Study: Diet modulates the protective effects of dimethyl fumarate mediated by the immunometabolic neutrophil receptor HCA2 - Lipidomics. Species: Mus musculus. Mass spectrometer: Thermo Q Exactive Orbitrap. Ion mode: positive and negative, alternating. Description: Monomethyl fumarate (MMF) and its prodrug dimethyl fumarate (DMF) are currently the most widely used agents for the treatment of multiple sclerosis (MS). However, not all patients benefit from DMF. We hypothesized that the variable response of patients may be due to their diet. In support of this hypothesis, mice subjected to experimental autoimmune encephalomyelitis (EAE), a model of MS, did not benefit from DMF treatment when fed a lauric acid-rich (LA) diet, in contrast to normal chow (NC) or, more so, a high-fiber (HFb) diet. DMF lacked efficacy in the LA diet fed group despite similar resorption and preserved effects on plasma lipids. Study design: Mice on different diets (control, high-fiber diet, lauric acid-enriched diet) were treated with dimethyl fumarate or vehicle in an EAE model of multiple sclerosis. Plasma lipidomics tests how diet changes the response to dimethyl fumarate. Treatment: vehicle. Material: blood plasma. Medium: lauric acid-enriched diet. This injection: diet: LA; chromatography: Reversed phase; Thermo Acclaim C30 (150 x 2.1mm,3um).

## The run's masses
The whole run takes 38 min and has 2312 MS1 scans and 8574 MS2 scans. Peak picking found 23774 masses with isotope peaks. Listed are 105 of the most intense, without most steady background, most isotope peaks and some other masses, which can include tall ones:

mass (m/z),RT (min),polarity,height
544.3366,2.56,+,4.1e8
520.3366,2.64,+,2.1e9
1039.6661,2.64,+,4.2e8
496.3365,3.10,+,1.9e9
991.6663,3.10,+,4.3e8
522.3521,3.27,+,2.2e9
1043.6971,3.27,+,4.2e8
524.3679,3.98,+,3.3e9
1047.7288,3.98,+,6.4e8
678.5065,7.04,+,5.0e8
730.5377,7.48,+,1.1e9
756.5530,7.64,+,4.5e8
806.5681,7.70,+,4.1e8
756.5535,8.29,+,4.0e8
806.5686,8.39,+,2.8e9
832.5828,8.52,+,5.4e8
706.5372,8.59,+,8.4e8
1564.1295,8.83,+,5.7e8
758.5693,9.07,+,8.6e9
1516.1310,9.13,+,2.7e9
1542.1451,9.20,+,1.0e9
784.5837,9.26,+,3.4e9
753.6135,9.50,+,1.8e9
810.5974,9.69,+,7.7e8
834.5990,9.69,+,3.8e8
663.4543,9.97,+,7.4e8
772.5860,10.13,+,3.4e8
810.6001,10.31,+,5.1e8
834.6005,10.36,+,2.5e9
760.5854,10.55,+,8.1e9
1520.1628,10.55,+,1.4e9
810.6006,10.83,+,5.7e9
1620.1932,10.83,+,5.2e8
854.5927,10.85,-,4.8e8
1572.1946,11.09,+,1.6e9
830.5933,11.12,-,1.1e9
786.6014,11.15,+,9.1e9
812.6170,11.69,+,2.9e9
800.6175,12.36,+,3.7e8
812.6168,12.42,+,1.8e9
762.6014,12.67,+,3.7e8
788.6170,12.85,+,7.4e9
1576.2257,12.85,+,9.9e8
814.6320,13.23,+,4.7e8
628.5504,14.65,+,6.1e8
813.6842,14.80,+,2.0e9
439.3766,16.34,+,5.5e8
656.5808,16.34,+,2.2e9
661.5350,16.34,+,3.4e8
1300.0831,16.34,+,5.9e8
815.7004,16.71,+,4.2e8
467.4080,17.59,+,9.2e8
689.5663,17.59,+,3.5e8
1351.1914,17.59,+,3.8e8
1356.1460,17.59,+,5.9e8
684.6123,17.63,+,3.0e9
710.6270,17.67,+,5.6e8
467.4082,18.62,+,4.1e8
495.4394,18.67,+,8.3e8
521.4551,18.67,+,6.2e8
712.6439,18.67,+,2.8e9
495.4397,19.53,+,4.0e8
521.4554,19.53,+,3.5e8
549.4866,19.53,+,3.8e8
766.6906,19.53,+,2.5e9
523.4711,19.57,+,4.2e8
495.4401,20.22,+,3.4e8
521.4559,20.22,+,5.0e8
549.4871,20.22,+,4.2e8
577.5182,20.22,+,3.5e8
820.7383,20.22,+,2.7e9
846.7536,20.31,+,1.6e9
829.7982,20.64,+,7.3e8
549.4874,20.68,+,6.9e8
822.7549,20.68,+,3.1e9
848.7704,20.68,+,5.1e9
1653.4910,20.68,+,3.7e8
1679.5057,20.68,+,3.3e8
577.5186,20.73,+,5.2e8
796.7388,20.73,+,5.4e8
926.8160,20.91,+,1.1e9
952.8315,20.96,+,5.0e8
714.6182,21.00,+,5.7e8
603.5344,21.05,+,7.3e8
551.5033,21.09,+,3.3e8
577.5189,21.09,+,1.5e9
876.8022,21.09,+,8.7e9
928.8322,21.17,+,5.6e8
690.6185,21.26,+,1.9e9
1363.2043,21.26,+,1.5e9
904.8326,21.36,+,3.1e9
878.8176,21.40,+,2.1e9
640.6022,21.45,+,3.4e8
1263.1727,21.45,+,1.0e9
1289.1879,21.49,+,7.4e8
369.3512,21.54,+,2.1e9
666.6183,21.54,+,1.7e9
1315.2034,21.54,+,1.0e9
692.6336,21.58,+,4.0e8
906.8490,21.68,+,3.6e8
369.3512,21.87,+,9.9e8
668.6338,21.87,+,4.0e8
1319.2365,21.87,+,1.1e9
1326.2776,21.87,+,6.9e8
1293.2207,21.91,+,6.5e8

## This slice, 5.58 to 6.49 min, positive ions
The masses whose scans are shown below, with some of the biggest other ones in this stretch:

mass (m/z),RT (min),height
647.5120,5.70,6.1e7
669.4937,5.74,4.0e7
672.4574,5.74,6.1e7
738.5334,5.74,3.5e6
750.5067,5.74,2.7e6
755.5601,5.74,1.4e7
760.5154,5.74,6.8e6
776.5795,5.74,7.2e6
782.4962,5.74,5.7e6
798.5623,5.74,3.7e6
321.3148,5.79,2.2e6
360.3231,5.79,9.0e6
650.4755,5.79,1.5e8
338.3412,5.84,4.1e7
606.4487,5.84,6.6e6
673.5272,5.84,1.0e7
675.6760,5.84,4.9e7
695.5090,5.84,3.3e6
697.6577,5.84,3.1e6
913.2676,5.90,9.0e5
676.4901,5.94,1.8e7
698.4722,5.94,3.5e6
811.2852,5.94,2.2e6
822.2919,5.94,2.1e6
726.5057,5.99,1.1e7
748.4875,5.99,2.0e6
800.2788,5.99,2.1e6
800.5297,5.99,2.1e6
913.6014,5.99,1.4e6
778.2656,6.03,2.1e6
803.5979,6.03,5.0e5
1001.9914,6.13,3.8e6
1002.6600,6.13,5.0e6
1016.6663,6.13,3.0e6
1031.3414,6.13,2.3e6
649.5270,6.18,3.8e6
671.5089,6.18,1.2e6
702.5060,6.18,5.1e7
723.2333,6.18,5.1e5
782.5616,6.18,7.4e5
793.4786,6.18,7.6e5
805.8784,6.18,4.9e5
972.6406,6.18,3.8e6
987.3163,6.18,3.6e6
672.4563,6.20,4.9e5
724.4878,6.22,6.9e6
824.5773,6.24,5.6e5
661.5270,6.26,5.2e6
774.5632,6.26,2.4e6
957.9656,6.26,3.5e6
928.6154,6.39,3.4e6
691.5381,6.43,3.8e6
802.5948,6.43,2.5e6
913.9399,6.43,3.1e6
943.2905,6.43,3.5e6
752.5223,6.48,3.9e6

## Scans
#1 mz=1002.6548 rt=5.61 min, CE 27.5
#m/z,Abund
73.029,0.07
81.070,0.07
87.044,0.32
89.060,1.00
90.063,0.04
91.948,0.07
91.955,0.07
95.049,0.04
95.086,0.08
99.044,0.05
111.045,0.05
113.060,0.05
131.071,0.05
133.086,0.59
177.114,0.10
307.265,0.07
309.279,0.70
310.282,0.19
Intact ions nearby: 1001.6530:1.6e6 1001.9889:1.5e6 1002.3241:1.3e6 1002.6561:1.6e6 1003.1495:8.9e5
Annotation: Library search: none. Formula: undetermined. Fragments with one fitting formula: 95.086 C7H11+, 89.060 C4H9O2+, 87.044 C4H7O2+, 81.070 C6H9+, 73.029 C3H5O2+. The spectrum may be mixed.

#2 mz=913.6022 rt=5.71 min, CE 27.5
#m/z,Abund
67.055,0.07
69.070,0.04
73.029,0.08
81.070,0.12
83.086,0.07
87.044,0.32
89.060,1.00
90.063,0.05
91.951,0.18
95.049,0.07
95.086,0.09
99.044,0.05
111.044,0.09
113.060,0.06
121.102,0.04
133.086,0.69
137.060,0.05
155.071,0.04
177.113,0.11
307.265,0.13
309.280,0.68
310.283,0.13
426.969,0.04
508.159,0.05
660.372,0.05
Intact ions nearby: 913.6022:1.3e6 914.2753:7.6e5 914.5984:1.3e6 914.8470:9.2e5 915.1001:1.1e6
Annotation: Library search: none. Formula: undetermined. Fragments with one fitting formula: 95.086 C7H11+, 89.060 C4H9O2+, 87.044 C4H7O2+, 83.086 C6H11+, 81.070 C6H9+, 73.029 C3H5O2+, 67.055 C5H7+. The spectrum may be mixed.

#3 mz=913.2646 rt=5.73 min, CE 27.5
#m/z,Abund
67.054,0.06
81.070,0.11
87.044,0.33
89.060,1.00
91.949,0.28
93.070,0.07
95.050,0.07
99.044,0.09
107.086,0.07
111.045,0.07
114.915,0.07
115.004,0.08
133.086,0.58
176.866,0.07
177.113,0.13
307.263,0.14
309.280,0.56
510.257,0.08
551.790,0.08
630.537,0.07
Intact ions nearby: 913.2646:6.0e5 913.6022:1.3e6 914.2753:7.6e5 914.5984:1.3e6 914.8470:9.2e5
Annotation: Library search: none. Formula: undetermined. Fragments with one fitting formula: 115.004 C4H3O4+, 107.086 C8H11+, 93.070 C7H9+, 89.060 C4H9O2+, 87.044 C4H7O2+, 81.070 C6H9+, 67.054 C5H7+. The spectrum may be mixed.

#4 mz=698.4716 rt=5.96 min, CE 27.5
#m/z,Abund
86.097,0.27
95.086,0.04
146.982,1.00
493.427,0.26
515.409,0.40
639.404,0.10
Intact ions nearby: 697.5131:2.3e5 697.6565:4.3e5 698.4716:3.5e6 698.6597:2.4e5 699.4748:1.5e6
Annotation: [M+Na]+ of PC 28:1, C36H70NO8P.
Peaks:
m/z 86.097 C5H12N+
m/z 95.086 C7H11+
m/z 146.982 C2H5NaO4P+
m/z 639.404 C33H61NaO8P+ (C3H9N lost)

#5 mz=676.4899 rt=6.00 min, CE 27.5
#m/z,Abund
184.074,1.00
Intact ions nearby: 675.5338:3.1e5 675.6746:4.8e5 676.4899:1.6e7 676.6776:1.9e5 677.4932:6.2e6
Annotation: Elutes with scan 4, and the two masses fit one molecule, C36H70NO8P, as [M+Na]+ there and [M+H]+ here. [M+H]+ of PC 28:1, C36H70NO8P.
Peaks:
m/z 184.074 C5H15NO4P+

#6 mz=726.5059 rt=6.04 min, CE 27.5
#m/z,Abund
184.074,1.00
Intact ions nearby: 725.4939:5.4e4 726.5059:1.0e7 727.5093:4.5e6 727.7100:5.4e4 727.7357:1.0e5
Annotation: Ion C40H73NO8P+, likely [M+H]+ of C40H72NO8P; structure open. Class: Glycerophospholipids.
Peaks:
m/z 184.074 C5H15NO4P+

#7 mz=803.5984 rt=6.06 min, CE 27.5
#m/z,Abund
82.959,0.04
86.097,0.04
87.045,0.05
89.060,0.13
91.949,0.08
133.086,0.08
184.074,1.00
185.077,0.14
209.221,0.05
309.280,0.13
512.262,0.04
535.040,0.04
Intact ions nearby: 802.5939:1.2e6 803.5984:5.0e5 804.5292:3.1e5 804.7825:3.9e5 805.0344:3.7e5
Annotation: Likely the lipid PC 36:2;O (C44H84NO9P, [M+H]+). What was isolated is the M+1 isotope of that ion.

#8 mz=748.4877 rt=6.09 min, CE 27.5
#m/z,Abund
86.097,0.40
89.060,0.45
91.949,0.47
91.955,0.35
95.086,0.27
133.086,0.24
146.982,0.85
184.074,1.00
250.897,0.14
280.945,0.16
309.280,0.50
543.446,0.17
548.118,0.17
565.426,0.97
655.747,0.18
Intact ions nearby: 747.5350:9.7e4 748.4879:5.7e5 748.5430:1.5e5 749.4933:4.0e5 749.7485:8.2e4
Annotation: Appears at about the same time as scan 6, and together they fit one molecule, C40H72NO8P, as [M+H]+ there and [M+Na]+ here. So this ion is probably C40H72NNaO8P+.
Peaks:
m/z 86.097 C5H12N+
m/z 95.086 C7H11+
m/z 146.982 C2H5NaO4P+

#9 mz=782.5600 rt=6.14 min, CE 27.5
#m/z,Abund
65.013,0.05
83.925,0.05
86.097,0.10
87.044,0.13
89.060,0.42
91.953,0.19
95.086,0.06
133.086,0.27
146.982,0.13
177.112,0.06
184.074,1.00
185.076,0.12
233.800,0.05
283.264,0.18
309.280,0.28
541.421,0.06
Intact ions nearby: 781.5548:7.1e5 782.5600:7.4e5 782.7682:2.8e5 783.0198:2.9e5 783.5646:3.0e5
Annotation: Tentatively the lipid PC 36:5 (C44H78NO8P, [M+H]+). What was isolated is the M+2 isotope of that ion. The spectrum may be mixed.

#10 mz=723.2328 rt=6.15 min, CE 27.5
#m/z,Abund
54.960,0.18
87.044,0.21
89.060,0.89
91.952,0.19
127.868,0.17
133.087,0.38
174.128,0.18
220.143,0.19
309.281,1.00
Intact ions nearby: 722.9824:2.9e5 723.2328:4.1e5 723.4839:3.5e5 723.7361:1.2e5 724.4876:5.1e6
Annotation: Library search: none. Formula: undetermined. Fragments with one fitting formula: 89.060 C4H9O2+, 87.044 C4H7O2+. The spectrum may be mixed.

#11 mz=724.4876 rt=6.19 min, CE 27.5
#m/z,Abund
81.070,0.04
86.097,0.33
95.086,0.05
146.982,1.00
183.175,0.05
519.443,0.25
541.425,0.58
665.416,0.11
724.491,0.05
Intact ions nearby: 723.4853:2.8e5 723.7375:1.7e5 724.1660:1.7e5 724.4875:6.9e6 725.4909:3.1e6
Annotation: Ion C38H72NNaO8P+, likely [M+Na]+ of C38H72NO8P; structure open. Class: Glycerophospholipids.
Peaks:
m/z 81.070 C6H9+
m/z 86.097 C5H12N+
m/z 95.086 C7H11+
m/z 146.982 C2H5NaO4P+
m/z 183.175 C12H23O+
m/z 665.416 C35H63NaO8P+ (C3H9N lost)
m/z 724.491 precursor

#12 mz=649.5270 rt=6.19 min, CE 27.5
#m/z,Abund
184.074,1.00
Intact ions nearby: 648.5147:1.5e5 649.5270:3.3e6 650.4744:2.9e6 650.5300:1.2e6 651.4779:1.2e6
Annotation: Level 3: SM 30:0;O2 | C35H73N2O6P | [M+H]+.
Peaks:
m/z 184.074 C5H15NO4P+

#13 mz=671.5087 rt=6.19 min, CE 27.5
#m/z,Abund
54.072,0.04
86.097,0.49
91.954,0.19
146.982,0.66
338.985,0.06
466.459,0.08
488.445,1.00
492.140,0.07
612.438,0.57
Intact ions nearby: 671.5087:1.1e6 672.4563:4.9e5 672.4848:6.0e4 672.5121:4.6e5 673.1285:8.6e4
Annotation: Comes out with scan 12, and together they fit one molecule, C35H73N2O6P, as [M+H]+ there and [M+Na]+ here. That would make the ion C35H73N2NaO6P+.
Peaks:
m/z 86.097 C5H12N+
m/z 146.982 C2H5NaO4P+
m/z 612.438 C32H64NNaO6P+ (C3H9N lost)

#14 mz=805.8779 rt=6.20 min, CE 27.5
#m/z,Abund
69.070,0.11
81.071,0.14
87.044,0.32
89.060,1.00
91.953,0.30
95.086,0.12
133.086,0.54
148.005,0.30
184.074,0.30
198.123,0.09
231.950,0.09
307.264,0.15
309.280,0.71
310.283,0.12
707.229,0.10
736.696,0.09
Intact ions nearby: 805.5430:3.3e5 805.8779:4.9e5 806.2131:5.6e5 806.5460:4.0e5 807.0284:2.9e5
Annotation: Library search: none. Formula: undetermined. Fragments with one fitting formula: 95.086 C7H11+, 89.060 C4H9O2+, 87.044 C4H7O2+, 81.071 C6H9+, 69.070 C5H9+. The spectrum may be mixed.

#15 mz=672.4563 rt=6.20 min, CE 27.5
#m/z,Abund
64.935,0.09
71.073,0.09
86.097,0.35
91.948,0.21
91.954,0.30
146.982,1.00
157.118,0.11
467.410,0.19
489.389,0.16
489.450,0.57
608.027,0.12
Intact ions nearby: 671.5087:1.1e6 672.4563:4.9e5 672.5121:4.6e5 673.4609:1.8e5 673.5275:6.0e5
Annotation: Likely the lipid PC 26:0 (C34H68NO8P, [M+Na]+). The spectrum may be mixed.
Peaks:
m/z 86.097 C5H12N+
m/z 146.982 C2H5NaO4P+
m/z 489.450 C29H61O5+

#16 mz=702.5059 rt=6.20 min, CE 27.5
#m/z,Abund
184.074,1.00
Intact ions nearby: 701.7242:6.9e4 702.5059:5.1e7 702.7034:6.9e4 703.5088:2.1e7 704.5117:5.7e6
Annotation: Comes out with scan 11, and the two masses fit one molecule, C38H72NO8P, as [M+Na]+ there and [M+H]+ here. That would make the ion C38H73NO8P+.
Peaks:
m/z 184.074 C5H15NO4P+

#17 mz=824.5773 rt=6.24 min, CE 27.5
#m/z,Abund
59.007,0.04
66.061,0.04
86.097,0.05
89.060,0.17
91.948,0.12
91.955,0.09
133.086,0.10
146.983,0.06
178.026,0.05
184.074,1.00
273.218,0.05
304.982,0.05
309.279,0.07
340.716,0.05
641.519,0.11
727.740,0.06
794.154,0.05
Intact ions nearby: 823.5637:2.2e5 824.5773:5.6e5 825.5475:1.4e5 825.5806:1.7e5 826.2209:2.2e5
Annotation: Composition C44H84NNaO9P+; not identified further. Class: Glycerophospholipids. Another ion of the same compound would help confirm this.
Peaks:
m/z 86.097 C5H12N+
m/z 146.983 C2H5NaO4P+
m/z 273.218 C17H30NaO+

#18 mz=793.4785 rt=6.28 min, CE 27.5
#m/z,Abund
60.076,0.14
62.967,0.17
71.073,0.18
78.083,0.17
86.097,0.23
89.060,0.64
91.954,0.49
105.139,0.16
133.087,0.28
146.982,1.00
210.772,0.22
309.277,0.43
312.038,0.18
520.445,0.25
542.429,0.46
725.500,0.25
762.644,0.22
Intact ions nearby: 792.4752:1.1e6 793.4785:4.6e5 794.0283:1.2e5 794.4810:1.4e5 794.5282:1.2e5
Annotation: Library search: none. Formula: undetermined. Fragments with one fitting formula: 89.060 C4H9O2+, 86.097 C5H12N+.

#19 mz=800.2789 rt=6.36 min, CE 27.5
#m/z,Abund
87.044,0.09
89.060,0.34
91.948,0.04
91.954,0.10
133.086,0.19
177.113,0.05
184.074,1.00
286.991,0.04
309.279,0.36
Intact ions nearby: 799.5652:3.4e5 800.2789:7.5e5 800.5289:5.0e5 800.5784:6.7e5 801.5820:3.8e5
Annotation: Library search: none. Formula: undetermined. Fragments with one fitting formula: 89.060 C4H9O2+, 87.044 C4H7O2+. The spectrum may be mixed.

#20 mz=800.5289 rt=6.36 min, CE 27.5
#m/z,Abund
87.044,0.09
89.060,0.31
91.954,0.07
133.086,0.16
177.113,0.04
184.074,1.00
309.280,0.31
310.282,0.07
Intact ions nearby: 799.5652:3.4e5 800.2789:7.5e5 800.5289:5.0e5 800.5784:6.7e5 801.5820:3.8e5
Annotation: Ion C46H75NO8P+, likely [M+H]+ of C46H74NO8P; structure open. Class: Glycerophospholipids. This scan alone may not settle the call. The spectrum may be mixed.
Peaks:
m/z 87.044 C4H7O2+
m/z 184.074 C5H15NO4P+
m/z 309.280 C20H37O2+

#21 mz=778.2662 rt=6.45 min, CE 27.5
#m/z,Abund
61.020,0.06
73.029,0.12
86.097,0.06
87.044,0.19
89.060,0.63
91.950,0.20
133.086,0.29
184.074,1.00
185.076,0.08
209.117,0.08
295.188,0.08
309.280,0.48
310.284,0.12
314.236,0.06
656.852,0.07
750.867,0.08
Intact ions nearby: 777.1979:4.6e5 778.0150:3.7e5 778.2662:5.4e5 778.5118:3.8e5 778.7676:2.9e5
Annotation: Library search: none. Formula: undetermined. Fragments with one fitting formula: 89.060 C4H9O2+, 87.044 C4H7O2+, 86.097 C5H12N+, 73.029 C3H5O2+. The spectrum may be mixed.

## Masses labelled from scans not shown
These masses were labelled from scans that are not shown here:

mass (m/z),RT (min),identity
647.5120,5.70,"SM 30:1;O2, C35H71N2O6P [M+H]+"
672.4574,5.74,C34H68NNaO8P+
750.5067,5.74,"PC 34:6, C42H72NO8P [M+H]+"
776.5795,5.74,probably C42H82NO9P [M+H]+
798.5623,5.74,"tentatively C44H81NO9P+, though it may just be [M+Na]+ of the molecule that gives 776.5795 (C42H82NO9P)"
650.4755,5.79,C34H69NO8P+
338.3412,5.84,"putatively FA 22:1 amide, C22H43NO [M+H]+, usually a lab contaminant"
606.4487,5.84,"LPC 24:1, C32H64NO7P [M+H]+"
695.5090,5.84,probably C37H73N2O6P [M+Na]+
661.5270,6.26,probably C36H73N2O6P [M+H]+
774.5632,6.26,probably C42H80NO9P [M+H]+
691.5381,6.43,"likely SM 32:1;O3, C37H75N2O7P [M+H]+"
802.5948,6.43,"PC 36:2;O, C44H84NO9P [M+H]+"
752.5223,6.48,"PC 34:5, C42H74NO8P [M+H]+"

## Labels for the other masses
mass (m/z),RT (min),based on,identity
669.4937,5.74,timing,probably [M+Na]+ of the molecule that gives 647.5120 (SM 30:1;O2)
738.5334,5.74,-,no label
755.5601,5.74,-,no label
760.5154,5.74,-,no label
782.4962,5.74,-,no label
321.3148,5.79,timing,"probably [M+H-NH3]+ of the molecule that gives 338.3412 (putatively FA 22:1 amide), usually a lab contaminant"
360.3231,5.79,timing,"probably [M+Na]+ of the molecule that gives 338.3412 (putatively FA 22:1 amide), usually a lab contaminant"
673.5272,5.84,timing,probably [M+H]+ of the molecule that gives 695.5090 (C37H73N2O6P)
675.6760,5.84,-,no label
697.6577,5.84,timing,"probably [2M+Na]+ of the molecule that gives 338.3412 (putatively FA 22:1 amide), usually a lab contaminant"
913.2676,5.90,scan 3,no label
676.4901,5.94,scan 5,"PC 28:1, C36H70NO8P [M+H]+"
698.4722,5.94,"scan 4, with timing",probably [M+Na]+ of the molecule that gives 676.4901 (PC 28:1)
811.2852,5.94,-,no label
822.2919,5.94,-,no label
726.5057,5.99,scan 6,probably C40H72NO8P [M+H]+
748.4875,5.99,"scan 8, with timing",probably [M+Na]+ of the molecule that gives 726.5057 (C40H72NO8P)
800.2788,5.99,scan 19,no label
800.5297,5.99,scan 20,probably C46H74NO8P [M+H]+ (the spectrum may be mixed)
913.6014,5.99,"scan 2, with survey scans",probably an isotope peak of 913.2676
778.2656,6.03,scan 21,no label
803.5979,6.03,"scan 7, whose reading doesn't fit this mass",no label
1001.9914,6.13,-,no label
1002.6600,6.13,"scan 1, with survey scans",probably an isotope peak of 1001.9914
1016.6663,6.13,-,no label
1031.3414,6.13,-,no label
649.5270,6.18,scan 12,"SM 30:0;O2, C35H73N2O6P [M+H]+"
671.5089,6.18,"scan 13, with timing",probably [M+Na]+ of the molecule that gives 649.5270 (SM 30:0;O2)
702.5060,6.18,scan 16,probably C38H72NO8P [M+H]+
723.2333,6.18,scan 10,no label
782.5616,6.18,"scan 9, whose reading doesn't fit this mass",no label
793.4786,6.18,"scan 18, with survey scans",probably an isotope peak of 792.4750
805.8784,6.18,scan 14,no label
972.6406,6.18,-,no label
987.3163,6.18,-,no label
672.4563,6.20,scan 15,"likely PC 26:0, C34H68NO8P [M+Na]+ (the spectrum may be mixed)"
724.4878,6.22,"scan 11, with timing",probably [M+Na]+ of the molecule that gives 702.5060 (C38H72NO8P)
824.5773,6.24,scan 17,probably C44H84NNaO9P+
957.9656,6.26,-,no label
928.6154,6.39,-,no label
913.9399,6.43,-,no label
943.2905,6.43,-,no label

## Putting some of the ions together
- At 5.70 min, 2 masses probably come from one molecule, SM 30:1;O2 (C35H71N2O6P): 647.5120 [M+H]+ and 669.4937 [M+Na]+.
- At 5.84 min, 4 masses probably come from one molecule, putatively FA 22:1 amide (C22H43NO), usually a lab contaminant: 338.3412 [M+H]+, 360.3231 [M+Na]+, 697.6577 [2M+Na]+ and 321.3148 [M+H-NH3]+.
- At 5.84 min, 2 masses probably come from one molecule, C37H73N2O6P: 695.5090 [M+Na]+ and 673.5272 [M+H]+.
- At 5.94 min, 2 masses probably come from one molecule, PC 28:1 (C36H70NO8P): 676.4901 [M+H]+ and 698.4722 [M+Na]+.
- At 5.99 min, 2 masses probably come from one molecule, C40H72NO8P: 726.5057 [M+H]+ and 748.4875 [M+Na]+.
- At 6.18 min, 2 masses probably come from one molecule, SM 30:0;O2 (C35H73N2O6P): 649.5270 [M+H]+ and 671.5089 [M+Na]+.
- At 6.18 min, 2 masses probably come from one molecule, C38H72NO8P: 702.5060 [M+H]+ and 724.4878 [M+Na]+.